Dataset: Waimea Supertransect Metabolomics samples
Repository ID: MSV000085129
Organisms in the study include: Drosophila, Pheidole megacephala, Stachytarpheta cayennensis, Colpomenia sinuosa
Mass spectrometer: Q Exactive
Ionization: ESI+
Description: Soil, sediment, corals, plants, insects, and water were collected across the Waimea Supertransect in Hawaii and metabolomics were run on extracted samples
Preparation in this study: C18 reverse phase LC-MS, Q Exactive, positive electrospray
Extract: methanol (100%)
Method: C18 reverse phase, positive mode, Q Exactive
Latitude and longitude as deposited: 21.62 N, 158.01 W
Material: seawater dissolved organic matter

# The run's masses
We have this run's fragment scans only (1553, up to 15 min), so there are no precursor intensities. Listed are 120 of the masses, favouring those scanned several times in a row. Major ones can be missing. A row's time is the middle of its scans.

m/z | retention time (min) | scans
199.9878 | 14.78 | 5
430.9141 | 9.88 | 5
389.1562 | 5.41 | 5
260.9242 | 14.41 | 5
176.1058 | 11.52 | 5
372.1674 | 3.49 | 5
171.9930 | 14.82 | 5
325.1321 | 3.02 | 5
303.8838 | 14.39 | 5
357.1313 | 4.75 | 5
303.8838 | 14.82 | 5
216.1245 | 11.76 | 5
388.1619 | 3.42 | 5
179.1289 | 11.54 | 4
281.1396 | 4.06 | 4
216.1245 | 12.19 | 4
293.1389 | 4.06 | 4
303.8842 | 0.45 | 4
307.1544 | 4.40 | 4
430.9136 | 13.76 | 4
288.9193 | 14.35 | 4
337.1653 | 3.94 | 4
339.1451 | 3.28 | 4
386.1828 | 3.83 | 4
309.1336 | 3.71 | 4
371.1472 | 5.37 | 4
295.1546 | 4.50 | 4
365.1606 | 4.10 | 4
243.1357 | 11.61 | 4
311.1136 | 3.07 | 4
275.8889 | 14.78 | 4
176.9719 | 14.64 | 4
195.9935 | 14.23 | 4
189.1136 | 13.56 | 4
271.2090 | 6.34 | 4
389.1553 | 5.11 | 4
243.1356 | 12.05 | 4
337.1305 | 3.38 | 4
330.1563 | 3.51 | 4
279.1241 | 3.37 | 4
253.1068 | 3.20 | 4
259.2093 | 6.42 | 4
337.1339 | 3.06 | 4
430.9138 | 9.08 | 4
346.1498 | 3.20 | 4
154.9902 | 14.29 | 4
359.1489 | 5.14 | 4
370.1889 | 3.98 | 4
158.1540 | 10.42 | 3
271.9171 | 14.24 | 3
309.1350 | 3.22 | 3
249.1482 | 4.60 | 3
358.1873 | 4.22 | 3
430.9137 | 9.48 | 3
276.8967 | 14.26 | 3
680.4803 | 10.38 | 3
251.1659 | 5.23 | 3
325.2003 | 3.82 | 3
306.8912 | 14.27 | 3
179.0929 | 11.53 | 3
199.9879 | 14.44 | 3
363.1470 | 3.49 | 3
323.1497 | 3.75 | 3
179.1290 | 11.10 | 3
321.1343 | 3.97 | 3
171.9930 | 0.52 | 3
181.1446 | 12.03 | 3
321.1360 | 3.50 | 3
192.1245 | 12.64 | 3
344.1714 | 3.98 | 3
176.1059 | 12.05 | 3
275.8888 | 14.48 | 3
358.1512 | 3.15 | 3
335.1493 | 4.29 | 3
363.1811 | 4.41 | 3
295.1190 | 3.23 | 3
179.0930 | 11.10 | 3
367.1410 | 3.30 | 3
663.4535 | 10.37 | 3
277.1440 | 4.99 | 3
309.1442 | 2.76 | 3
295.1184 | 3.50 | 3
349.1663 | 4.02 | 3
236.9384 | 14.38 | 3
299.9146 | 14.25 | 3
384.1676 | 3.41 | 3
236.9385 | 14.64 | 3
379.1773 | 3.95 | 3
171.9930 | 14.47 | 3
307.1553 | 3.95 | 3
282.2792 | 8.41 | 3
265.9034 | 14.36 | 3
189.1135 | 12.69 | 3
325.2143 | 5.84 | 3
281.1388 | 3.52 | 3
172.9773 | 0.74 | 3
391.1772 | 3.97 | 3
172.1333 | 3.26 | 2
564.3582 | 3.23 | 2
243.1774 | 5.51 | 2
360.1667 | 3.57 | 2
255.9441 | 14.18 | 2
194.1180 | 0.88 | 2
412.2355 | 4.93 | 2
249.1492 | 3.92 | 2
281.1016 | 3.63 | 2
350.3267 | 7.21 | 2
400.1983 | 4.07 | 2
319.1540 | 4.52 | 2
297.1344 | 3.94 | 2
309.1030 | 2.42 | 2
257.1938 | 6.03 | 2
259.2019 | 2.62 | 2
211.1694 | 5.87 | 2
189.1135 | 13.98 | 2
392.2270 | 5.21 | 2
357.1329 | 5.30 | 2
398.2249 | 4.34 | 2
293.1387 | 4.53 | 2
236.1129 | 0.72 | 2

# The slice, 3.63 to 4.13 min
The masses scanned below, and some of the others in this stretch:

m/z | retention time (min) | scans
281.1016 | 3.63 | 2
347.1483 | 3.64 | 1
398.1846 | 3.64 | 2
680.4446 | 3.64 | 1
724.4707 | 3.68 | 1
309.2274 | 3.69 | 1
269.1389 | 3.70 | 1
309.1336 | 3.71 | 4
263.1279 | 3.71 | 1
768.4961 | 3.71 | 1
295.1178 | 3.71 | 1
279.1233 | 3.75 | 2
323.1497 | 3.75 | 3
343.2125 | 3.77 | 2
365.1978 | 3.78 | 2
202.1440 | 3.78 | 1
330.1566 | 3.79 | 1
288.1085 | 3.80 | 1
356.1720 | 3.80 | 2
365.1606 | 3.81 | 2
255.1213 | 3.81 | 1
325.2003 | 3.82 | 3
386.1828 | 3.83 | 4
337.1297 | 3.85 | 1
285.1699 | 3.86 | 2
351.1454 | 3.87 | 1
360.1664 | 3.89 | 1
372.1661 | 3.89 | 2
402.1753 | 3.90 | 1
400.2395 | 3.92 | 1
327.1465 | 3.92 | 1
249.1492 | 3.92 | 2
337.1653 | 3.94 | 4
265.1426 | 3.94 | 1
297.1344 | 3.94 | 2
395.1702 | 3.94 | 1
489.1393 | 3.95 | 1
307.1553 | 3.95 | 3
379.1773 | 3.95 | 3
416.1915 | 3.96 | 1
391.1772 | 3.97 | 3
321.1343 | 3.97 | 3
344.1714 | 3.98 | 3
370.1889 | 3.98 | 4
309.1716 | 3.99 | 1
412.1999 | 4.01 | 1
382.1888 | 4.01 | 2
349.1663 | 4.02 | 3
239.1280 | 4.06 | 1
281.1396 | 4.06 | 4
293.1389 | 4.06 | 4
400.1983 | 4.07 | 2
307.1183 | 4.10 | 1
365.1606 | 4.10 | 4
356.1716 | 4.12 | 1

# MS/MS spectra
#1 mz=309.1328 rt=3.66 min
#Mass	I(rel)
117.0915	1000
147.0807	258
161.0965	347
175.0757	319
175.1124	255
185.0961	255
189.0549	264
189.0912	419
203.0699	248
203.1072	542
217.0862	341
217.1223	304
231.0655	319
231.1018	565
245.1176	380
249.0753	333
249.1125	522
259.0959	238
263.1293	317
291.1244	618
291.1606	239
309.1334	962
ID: Composition C16H21O6+; not identified further. Estimated probability 0.98.
Peak formulas, by exact mass: 309.1334 precursor | 291.1244 C16H19O5+ | 263.1293 C15H19O4+ | 249.1125 C14H17O4+ | 245.1176 C15H17O3+ | 231.1018 C14H15O3+ | 231.0655 C13H11O4+ | 217.1223 C14H17O2+ | 217.0862 C13H13O3+ | 203.1072 C13H15O2+ | 189.0912 C12H13O2+ | 189.0549 C11H9O3+ | 185.0961 C13H13O+ | 175.1124 C12H15O+ | 175.0757 C11H11O2+ | 161.0965 C11H13O+ | 147.0807 C10H11O+ | 117.0915 C6H13O2+

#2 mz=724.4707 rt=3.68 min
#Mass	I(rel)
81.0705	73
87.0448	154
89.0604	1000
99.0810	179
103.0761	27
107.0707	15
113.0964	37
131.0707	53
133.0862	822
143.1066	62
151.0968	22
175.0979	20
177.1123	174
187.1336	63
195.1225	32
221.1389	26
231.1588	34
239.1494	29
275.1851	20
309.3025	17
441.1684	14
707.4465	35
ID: Ion formula probably C32H70NO16+. Estimated probability 0.59.
Peak formulas, by exact mass: 187.1336 C10H19O3+ | 177.1123 C8H17O4+ | 143.1066 C8H15O2+ | 133.0862 C6H13O3+ | 131.0707 C6H11O3+ | 99.0810 C6H11O+ | 89.0604 C4H9O2+ | 87.0448 C4H7O2+ | 81.0705 C6H9+
Possible structures for C32H66O16 [M+NH4]+ (probability): OCCOCCOCCOCCOCCOCCOCCOCCCCOCCOCCOCCOCCOCCOCCOCCO (in silico): 0.11 | CCOCCOCCOCCOCCOCCOCCOCCOCCOCCOCCOCCOCCOCCOCCOCCO: 0.04 | other: 0.85

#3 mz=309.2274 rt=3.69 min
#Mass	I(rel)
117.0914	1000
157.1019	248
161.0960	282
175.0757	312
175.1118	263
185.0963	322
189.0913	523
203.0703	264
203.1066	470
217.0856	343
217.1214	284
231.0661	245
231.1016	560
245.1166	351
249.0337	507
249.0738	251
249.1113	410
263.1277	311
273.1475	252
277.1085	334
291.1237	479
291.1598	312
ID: Composition C15H33O6+; not identified further. A better scan would help confirm this. Some main peaks are unassigned, so the spectrum may be mixed.

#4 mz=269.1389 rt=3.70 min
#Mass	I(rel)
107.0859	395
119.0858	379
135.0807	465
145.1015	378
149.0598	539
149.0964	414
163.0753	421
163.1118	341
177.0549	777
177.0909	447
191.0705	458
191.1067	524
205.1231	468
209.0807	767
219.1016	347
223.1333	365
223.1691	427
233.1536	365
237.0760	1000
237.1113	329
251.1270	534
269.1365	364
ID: Likely formula C14H20O5 ([M+H]+, ion C14H21O5+). Estimated probability 0.88.
Peak formulas, by exact mass: 269.1365 precursor | 223.1333 C13H19O3+ | 219.1016 C13H15O3+ | 209.0807 C11H13O4+ | 205.1231 C13H17O2+ | 191.1067 C12H15O2+ | 191.0705 C11H11O3+ | 177.0909 C11H13O2+ | 163.1118 C11H15O+ | 163.0753 C10H11O2+ | 149.0964 C10H13O+ | 149.0598 C9H9O2+ | 145.1015 C11H13+ | 135.0807 C9H11O+ | 119.0858 C9H11+ | 107.0859 C8H11+

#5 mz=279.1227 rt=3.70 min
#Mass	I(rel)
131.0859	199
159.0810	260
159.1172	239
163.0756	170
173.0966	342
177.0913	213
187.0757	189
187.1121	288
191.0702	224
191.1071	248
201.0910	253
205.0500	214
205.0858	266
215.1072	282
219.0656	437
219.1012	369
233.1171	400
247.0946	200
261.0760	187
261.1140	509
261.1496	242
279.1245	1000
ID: Composition C15H19O5+; not identified further. Estimated probability 1.00.
Peak formulas, by exact mass: 279.1245 precursor | 261.1140 C15H17O4+ | 233.1171 C14H17O3+ | 219.0656 C12H11O4+ | 215.1072 C14H15O2+ | 205.0858 C12H13O3+ | 205.0500 C11H9O4+ | 201.0910 C13H13O2+ | 191.1071 C12H15O2+ | 191.0702 C11H11O3+ | 187.1121 C13H15O+ | 187.0757 C12H11O2+ | 177.0913 C11H13O2+ | 173.0966 C12H13O+ | 163.0756 C10H11O2+ | 159.1172 C12H15+ | 159.0810 C11H11O+ | 131.0859 C10H11+

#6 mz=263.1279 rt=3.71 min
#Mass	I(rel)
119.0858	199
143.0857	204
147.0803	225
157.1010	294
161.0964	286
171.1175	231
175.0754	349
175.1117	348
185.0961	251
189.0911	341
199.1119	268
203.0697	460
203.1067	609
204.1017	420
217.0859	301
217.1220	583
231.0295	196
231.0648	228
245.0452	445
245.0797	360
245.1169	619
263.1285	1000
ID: Composition C15H19O4+; not identified further. Estimated probability 1.00.
Peak formulas, by exact mass: 263.1285 precursor | 217.0859 C13H13O3+ | 203.1067 C13H15O2+ | 199.1119 C14H15O+ | 189.0911 C12H13O2+ | 185.0961 C13H13O+ | 175.1117 C12H15O+ | 175.0754 C11H11O2+ | 171.1175 C13H15+ | 161.0964 C11H13O+ | 157.1010 C12H13+ | 147.0803 C10H11O+ | 143.0857 C11H11+ | 119.0858 C9H11+

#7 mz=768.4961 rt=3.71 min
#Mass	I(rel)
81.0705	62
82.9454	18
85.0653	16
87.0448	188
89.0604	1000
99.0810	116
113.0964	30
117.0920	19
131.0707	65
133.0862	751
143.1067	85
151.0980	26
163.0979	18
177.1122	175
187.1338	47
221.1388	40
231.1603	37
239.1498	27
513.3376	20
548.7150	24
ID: Likely formula C34H70O17 ([M+NH4]+, ion C34H74NO17+). Estimated probability 0.92.
Peak formulas, by exact mass: 187.1338 C10H19O3+ | 177.1122 C8H17O4+ | 143.1067 C8H15O2+ | 133.0862 C6H13O3+ | 131.0707 C6H11O3+ | 99.0810 C6H11O+ | 89.0604 C4H9O2+ | 87.0448 C4H7O2+ | 81.0705 C6H9+
Possible structures for C34H70O17 [M+NH4]+ (probability): CCC(CO)(COCCOCCOCCOCCOCCOCCOCCO)COCCOCCOCCOCCOCCOCCOCCO (in silico): 0.07 | CCC(COCCOCCOCCOCCO)(COCCOCCOCCOCCOCCO)COCCOCCOCCOCCOCCO (in silico): 0.04 | other: 0.89

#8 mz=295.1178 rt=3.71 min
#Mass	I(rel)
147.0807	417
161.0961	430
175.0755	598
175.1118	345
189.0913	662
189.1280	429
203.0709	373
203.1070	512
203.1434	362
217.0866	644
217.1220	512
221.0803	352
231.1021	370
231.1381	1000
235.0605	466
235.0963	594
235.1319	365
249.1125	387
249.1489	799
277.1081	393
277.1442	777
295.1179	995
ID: Composition C15H19O6+; not identified further. A better scan would help confirm this. Estimated probability 0.93.
Peak formulas, by exact mass: 295.1179 precursor | 277.1081 C15H17O5+ | 249.1125 C14H17O4+ | 235.0963 C13H15O4+ | 235.0605 C12H11O5+ | 231.1021 C14H15O3+ | 217.0866 C13H13O3+ | 203.1070 C13H15O2+ | 203.0709 C12H11O3+ | 189.1280 C13H17O+ | 189.0913 C12H13O2+ | 175.1118 C12H15O+ | 175.0755 C11H11O2+ | 161.0961 C11H13O+ | 147.0807 C10H11O+

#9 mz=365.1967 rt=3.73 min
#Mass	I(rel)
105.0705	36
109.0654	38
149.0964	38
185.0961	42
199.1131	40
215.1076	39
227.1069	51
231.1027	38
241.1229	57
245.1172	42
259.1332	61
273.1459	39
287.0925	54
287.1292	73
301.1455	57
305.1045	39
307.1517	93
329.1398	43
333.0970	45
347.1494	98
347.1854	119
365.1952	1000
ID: Composition C20H29O6+; not identified further. Estimated probability 0.91.
Peak formulas, by exact mass: 365.1952 precursor | 347.1854 C20H27O5+ | 301.1455 C18H21O4+ | 287.1292 C17H19O4+ | 259.1332 C16H19O3+ | 245.1172 C15H17O3+ | 231.1027 C14H15O3+ | 215.1076 C14H15O2+ | 199.1131 C14H15O+ | 185.0961 C13H13O+ | 149.0964 C10H13O+ | 109.0654 C7H9O+ | 105.0705 C8H9+

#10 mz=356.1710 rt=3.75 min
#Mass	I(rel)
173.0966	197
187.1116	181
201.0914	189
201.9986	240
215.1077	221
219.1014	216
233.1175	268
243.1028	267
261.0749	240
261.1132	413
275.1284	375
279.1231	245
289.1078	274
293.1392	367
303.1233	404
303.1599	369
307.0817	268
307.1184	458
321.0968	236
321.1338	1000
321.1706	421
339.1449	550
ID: Composition C17H26NO7+; not identified further. Estimated probability 1.00.
Peak formulas, by exact mass: 339.1449 C17H23O7+ | 321.1338 C17H21O6+ | 307.1184 C16H19O6+ | 303.1233 C17H19O5+ | 293.1392 C16H21O5+ | 289.1078 C16H17O5+ | 279.1231 C15H19O5+ | 275.1284 C16H19O4+ | 261.1132 C15H17O4+ | 243.1028 C15H15O3+ | 233.1175 C14H17O3+ | 219.1014 C13H15O3+ | 215.1077 C14H15O2+ | 201.9986 C6H4NO7+ | 187.1116 C13H15O+ | 173.0966 C12H13O+

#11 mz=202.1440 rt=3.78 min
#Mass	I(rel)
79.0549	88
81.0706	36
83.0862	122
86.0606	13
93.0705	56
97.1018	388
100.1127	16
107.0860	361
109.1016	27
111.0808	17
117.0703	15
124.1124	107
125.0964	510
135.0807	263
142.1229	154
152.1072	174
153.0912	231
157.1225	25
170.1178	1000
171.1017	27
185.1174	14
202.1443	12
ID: Composition C10H20NO3+; not identified further. Estimated probability 1.00. Likely class: Fatty Acyls.
Peak formulas, by exact mass: 202.1443 precursor | 170.1178 C9H16NO2+ | 153.0912 C9H13O2+ | 152.1072 C9H14NO+ | 142.1229 C8H16NO+ | 135.0807 C9H11O+ | 125.0964 C8H13O+ | 124.1124 C8H14N+ | 107.0860 C8H11+ | 97.1018 C7H13+ | 93.0705 C7H9+ | 83.0862 C6H11+ | 79.0549 C6H7+

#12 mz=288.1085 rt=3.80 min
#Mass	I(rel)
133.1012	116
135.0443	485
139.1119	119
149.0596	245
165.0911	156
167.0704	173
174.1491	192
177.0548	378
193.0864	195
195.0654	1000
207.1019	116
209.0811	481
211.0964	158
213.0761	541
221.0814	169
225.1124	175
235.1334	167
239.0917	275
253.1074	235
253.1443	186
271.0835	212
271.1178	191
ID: Likely formula C12H14O7 ([M+NH4]+, ion C12H18NO7+). Estimated probability 0.72.
Peak formulas, by exact mass: 213.0761 C10H13O5+ | 211.0964 C11H15O4+ | 209.0811 C11H13O4+ | 195.0654 C10H11O4+ | 193.0864 C11H13O3+ | 177.0548 C10H9O3+ | 167.0704 C9H11O3+ | 165.0911 C10H13O2+ | 149.0596 C9H9O2+ | 139.1119 C9H15O+ | 135.0443 C8H7O2+ | 133.1012 C10H13+

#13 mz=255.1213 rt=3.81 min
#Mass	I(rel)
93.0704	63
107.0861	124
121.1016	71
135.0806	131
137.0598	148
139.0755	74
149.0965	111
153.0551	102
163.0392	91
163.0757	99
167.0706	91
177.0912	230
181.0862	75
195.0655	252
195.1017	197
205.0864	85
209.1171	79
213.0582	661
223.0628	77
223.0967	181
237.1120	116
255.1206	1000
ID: Precursor loses H2O to 237.1120, CH4O to 223.0967, CH2O2 to 209.1171, C2H4O2 to 195.1017. Low-mass fragments fit 153.0551 C8H9O3+, 149.0965 C10H13O+, 135.0806 C9H11O+, 121.1016 C9H13+, 107.0861 C8H11+, 93.0704 C7H9+. No confident formula. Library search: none.

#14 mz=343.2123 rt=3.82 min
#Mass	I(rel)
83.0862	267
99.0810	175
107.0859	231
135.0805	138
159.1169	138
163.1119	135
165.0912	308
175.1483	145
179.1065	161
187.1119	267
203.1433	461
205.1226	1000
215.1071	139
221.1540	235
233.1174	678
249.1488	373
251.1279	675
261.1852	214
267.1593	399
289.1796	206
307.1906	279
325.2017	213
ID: Ion formula probably C18H31O6+. Estimated probability 0.81.
Peak formulas, by exact mass: 325.2017 C18H29O5+ | 307.1906 C18H27O4+ | 289.1796 C18H25O3+ | 267.1593 C15H23O4+ | 261.1852 C17H25O2+ | 249.1488 C15H21O3+ | 221.1540 C14H21O2+ | 187.1119 C13H15O+ | 179.1065 C11H15O2+ | 175.1483 C13H19+ | 165.0912 C10H13O2+ | 163.1119 C11H15O+ | 159.1169 C12H15+ | 135.0805 C9H11O+ | 107.0859 C8H11+ | 99.0810 C6H11O+ | 83.0862 C6H11+

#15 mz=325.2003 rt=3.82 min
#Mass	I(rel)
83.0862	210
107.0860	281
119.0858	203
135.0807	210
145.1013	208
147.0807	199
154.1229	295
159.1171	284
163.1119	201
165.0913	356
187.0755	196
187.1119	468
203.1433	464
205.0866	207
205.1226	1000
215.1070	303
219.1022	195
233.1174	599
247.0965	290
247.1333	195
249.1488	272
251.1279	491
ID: Composition C18H29O5+; not identified further. A better scan would help confirm this. Estimated probability 0.97.
Peak formulas, by exact mass: 251.1279 C14H19O4+ | 249.1488 C15H21O3+ | 247.1333 C15H19O3+ | 205.1226 C13H17O2+ | 203.1433 C14H19O+ | 165.0913 C10H13O2+ | 163.1119 C11H15O+ | 159.1171 C12H15+ | 147.0807 C10H11O+ | 145.1013 C11H13+ | 135.0807 C9H11O+ | 119.0858 C9H11+ | 107.0860 C8H11+ | 83.0862 C6H11+

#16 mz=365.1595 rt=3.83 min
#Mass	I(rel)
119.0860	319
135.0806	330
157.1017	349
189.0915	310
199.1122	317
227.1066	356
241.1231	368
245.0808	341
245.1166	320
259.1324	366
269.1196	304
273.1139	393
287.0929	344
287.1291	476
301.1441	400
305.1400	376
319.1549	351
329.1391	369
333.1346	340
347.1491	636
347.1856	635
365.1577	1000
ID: Likely formula C19H24O7 ([M+H]+, ion C19H25O7+). Estimated probability 0.80.
Peak formulas, by exact mass: 365.1577 precursor | 347.1491 C19H23O6+ | 333.1346 C18H21O6+ | 329.1391 C19H21O5+ | 319.1549 C18H23O5+ | 305.1400 C17H21O5+ | 301.1441 C18H21O4+ | 287.1291 C17H19O4+ | 287.0929 C16H15O5+ | 273.1139 C16H17O4+ | 245.0808 C14H13O4+ | 241.1231 C16H17O2+ | 227.1066 C15H15O2+ | 199.1122 C14H15O+ | 189.0915 C12H13O2+ | 157.1017 C12H13+ | 135.0806 C9H11O+ | 119.0860 C9H11+

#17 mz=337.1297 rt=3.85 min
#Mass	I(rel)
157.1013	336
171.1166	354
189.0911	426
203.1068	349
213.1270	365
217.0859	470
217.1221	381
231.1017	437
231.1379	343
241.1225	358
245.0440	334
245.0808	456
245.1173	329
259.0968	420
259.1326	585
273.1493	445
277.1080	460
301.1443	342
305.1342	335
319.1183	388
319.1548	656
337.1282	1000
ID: Ion formula probably C17H21O7+. Estimated probability 0.65.
Peak formulas, by exact mass: 337.1282 precursor | 319.1183 C17H19O6+ | 277.1080 C15H17O5+ | 259.0968 C15H15O4+ | 245.1173 C15H17O3+ | 245.0808 C14H13O4+ | 241.1225 C16H17O2+ | 231.1379 C15H19O2+ | 231.1017 C14H15O3+ | 217.1221 C14H17O2+ | 217.0859 C13H13O3+ | 203.1068 C13H15O2+ | 189.0911 C12H13O2+ | 171.1166 C13H15+ | 157.1013 C12H13+

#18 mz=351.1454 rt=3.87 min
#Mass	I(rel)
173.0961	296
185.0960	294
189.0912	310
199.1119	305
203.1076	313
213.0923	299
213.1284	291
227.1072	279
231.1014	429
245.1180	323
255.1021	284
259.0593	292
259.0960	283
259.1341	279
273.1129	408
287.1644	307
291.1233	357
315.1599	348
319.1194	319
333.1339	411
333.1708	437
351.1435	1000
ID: Likely formula C18H22O7 ([M+H]+, ion C18H23O7+). Estimated probability 0.86.
Peak formulas, by exact mass: 351.1435 precursor | 333.1339 C18H21O6+ | 319.1194 C17H19O6+ | 291.1233 C16H19O5+ | 273.1129 C16H17O4+ | 259.1341 C16H19O3+ | 255.1021 C16H15O3+ | 245.1180 C15H17O3+ | 231.1014 C14H15O3+ | 227.1072 C15H15O2+ | 213.1284 C15H17O+ | 213.0923 C14H13O2+ | 203.1076 C13H15O2+ | 199.1119 C14H15O+ | 189.0912 C12H13O2+ | 185.0960 C13H13O+ | 173.0961 C12H13O+

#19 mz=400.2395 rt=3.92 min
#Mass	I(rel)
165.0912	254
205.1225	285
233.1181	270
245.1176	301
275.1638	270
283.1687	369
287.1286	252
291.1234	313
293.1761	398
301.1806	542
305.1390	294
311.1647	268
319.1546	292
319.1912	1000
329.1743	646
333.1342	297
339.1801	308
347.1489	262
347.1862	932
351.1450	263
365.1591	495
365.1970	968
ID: No confident formula. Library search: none.

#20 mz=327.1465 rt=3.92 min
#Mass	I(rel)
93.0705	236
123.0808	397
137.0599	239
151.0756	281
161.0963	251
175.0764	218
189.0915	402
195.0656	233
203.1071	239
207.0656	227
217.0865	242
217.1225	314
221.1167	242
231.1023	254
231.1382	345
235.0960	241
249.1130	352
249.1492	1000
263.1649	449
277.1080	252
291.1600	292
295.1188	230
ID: Probably not a sample metabolite as such: calcium adduct ion, CaC13H28O5Na+. A better scan would help confirm this. Estimated probability 0.56.

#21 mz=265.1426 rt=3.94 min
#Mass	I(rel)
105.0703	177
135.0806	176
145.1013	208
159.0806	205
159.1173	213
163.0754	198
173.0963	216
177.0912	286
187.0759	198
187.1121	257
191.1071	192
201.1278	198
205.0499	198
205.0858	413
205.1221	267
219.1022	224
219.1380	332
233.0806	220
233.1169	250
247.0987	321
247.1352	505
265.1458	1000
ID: Composition C15H21O4+; not identified further. Estimated probability 1.00.
Peak formulas, by exact mass: 265.1458 precursor | 219.1380 C14H19O2+ | 219.1022 C13H15O3+ | 205.1221 C13H17O2+ | 205.0858 C12H13O3+ | 201.1278 C14H17O+ | 191.1071 C12H15O2+ | 187.1121 C13H15O+ | 187.0759 C12H11O2+ | 177.0912 C11H13O2+ | 173.0963 C12H13O+ | 163.0754 C10H11O2+ | 159.1173 C12H15+ | 159.0806 C11H11O+ | 145.1013 C11H13+ | 135.0806 C9H11O+ | 105.0703 C8H9+
Possible structures for C15H22O5 [M+H-H2O]+ (probability): artemisinin, CC1CCC2C(C)C(=O)OC3OC4(C)CCC1C32OO4: 0.12 | other: 0.88

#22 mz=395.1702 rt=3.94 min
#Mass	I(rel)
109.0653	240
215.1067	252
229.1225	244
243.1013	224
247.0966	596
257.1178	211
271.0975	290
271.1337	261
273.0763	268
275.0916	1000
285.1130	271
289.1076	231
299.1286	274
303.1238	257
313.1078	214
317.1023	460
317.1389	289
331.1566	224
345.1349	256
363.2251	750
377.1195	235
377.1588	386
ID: Precursor loses C6H12O6 to 215.1067. Low-mass fragments fit 109.0653 C7H9O+. No confident formula. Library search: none.

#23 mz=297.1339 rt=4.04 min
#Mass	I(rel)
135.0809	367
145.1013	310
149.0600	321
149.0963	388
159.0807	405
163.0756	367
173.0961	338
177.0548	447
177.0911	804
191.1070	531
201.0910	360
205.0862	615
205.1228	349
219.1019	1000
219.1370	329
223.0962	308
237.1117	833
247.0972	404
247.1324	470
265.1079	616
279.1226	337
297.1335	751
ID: Likely formula C15H20O6 ([M+H]+, ion C15H21O6+). Estimated probability 0.80.
Peak formulas, by exact mass: 297.1335 precursor | 279.1226 C15H19O5+ | 265.1079 C14H17O5+ | 247.0972 C14H15O4+ | 219.1019 C13H15O3+ | 205.1228 C13H17O2+ | 205.0862 C12H13O3+ | 201.0910 C13H13O2+ | 191.1070 C12H15O2+ | 177.0911 C11H13O2+ | 177.0548 C10H9O3+ | 173.0961 C12H13O+ | 163.0756 C10H11O2+ | 159.0807 C11H11O+ | 149.0963 C10H13O+ | 149.0600 C9H9O2+ | 145.1013 C11H13+ | 135.0809 C9H11O+

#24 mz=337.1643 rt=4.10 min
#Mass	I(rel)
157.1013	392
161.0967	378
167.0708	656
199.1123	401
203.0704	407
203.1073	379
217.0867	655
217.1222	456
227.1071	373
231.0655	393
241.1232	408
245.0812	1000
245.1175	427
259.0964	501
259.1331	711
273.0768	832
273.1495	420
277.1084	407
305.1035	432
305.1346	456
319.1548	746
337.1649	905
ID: Composition C18H25O6+; not identified further. A better scan would help confirm this. Estimated probability 0.97.
Peak formulas, by exact mass: 337.1649 precursor | 319.1548 C18H23O5+ | 277.1084 C15H17O5+ | 273.1495 C17H21O3+ | 259.1331 C16H19O3+ | 259.0964 C15H15O4+ | 245.1175 C15H17O3+ | 241.1232 C16H17O2+ | 227.1071 C15H15O2+ | 217.1222 C14H17O2+ | 217.0867 C13H13O3+ | 203.1073 C13H15O2+ | 203.0704 C12H11O3+ | 199.1123 C14H15O+ | 167.0708 C9H11O3+ | 161.0967 C11H13O+ | 157.1013 C12H13+

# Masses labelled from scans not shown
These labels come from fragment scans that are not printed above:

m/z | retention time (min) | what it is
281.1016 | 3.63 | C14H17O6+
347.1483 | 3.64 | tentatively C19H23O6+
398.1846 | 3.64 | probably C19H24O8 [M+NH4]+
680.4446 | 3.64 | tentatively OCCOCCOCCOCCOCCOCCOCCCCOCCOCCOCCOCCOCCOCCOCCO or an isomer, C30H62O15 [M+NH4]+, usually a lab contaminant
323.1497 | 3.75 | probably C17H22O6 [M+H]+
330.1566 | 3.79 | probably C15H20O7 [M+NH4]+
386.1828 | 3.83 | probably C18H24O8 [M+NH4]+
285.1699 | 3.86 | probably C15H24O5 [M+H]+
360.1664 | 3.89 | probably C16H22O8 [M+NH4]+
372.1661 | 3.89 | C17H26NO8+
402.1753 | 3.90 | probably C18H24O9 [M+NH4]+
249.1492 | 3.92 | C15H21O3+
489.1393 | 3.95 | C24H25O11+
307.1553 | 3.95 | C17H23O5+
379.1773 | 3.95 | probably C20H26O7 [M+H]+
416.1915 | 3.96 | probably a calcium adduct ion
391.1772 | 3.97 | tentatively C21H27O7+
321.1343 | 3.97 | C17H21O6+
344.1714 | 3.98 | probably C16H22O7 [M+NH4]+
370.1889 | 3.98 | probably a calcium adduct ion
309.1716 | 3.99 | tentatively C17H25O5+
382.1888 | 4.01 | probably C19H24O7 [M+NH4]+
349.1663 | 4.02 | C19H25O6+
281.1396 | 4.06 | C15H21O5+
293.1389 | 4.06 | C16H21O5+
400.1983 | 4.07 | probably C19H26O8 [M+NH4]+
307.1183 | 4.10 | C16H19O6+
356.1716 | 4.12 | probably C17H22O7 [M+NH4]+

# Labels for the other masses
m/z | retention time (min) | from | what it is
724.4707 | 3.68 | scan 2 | tentatively C32H70NO16+, in a PEG-type series, so probably a contaminant
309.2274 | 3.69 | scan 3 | probably C15H33O6+ (the spectrum may be mixed)
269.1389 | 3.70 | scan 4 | probably C14H20O5 [M+H]+
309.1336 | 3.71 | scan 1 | C16H21O6+
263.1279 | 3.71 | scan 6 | C15H19O4+
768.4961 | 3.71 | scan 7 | probably C34H70O17 [M+NH4]+, in a PEG-type series, so probably a contaminant
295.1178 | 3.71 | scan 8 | probably C15H19O6+
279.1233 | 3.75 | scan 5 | C15H19O5+
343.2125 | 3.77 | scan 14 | tentatively C18H31O6+
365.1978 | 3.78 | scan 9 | C20H29O6+
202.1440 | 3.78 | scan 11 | C10H20NO3+
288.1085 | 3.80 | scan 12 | probably C12H14O7 [M+NH4]+
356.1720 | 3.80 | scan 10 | C17H26NO7+
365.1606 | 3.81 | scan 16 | probably C19H24O7 [M+H]+
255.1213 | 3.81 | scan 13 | unassigned
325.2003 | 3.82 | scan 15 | probably C18H29O5+
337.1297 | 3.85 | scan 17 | tentatively C17H21O7+
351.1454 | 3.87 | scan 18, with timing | probably [M+H-H2O]+ of the molecule that gives 386.1828 (C18H24O8)
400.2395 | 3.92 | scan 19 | unassigned
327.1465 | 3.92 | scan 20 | probably a calcium adduct ion
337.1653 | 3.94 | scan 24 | probably C18H25O6+
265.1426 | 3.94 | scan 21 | C15H21O4+
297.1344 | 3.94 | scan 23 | probably C15H20O6 [M+H]+
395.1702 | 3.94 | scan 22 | unassigned
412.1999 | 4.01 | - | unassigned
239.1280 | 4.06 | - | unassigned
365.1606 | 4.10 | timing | probably [M+H-H2O]+ of the molecule that gives 400.1983 (C19H26O8)

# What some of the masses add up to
- At 3.83 min, 2 masses probably come from one molecule, C18H24O8: 386.1828 [M+NH4]+ and 351.1454 [M+H-H2O]+.
- At 4.07 min, 2 masses probably come from one molecule, C19H26O8: 400.1983 [M+NH4]+ and 365.1606 [M+H-H2O]+.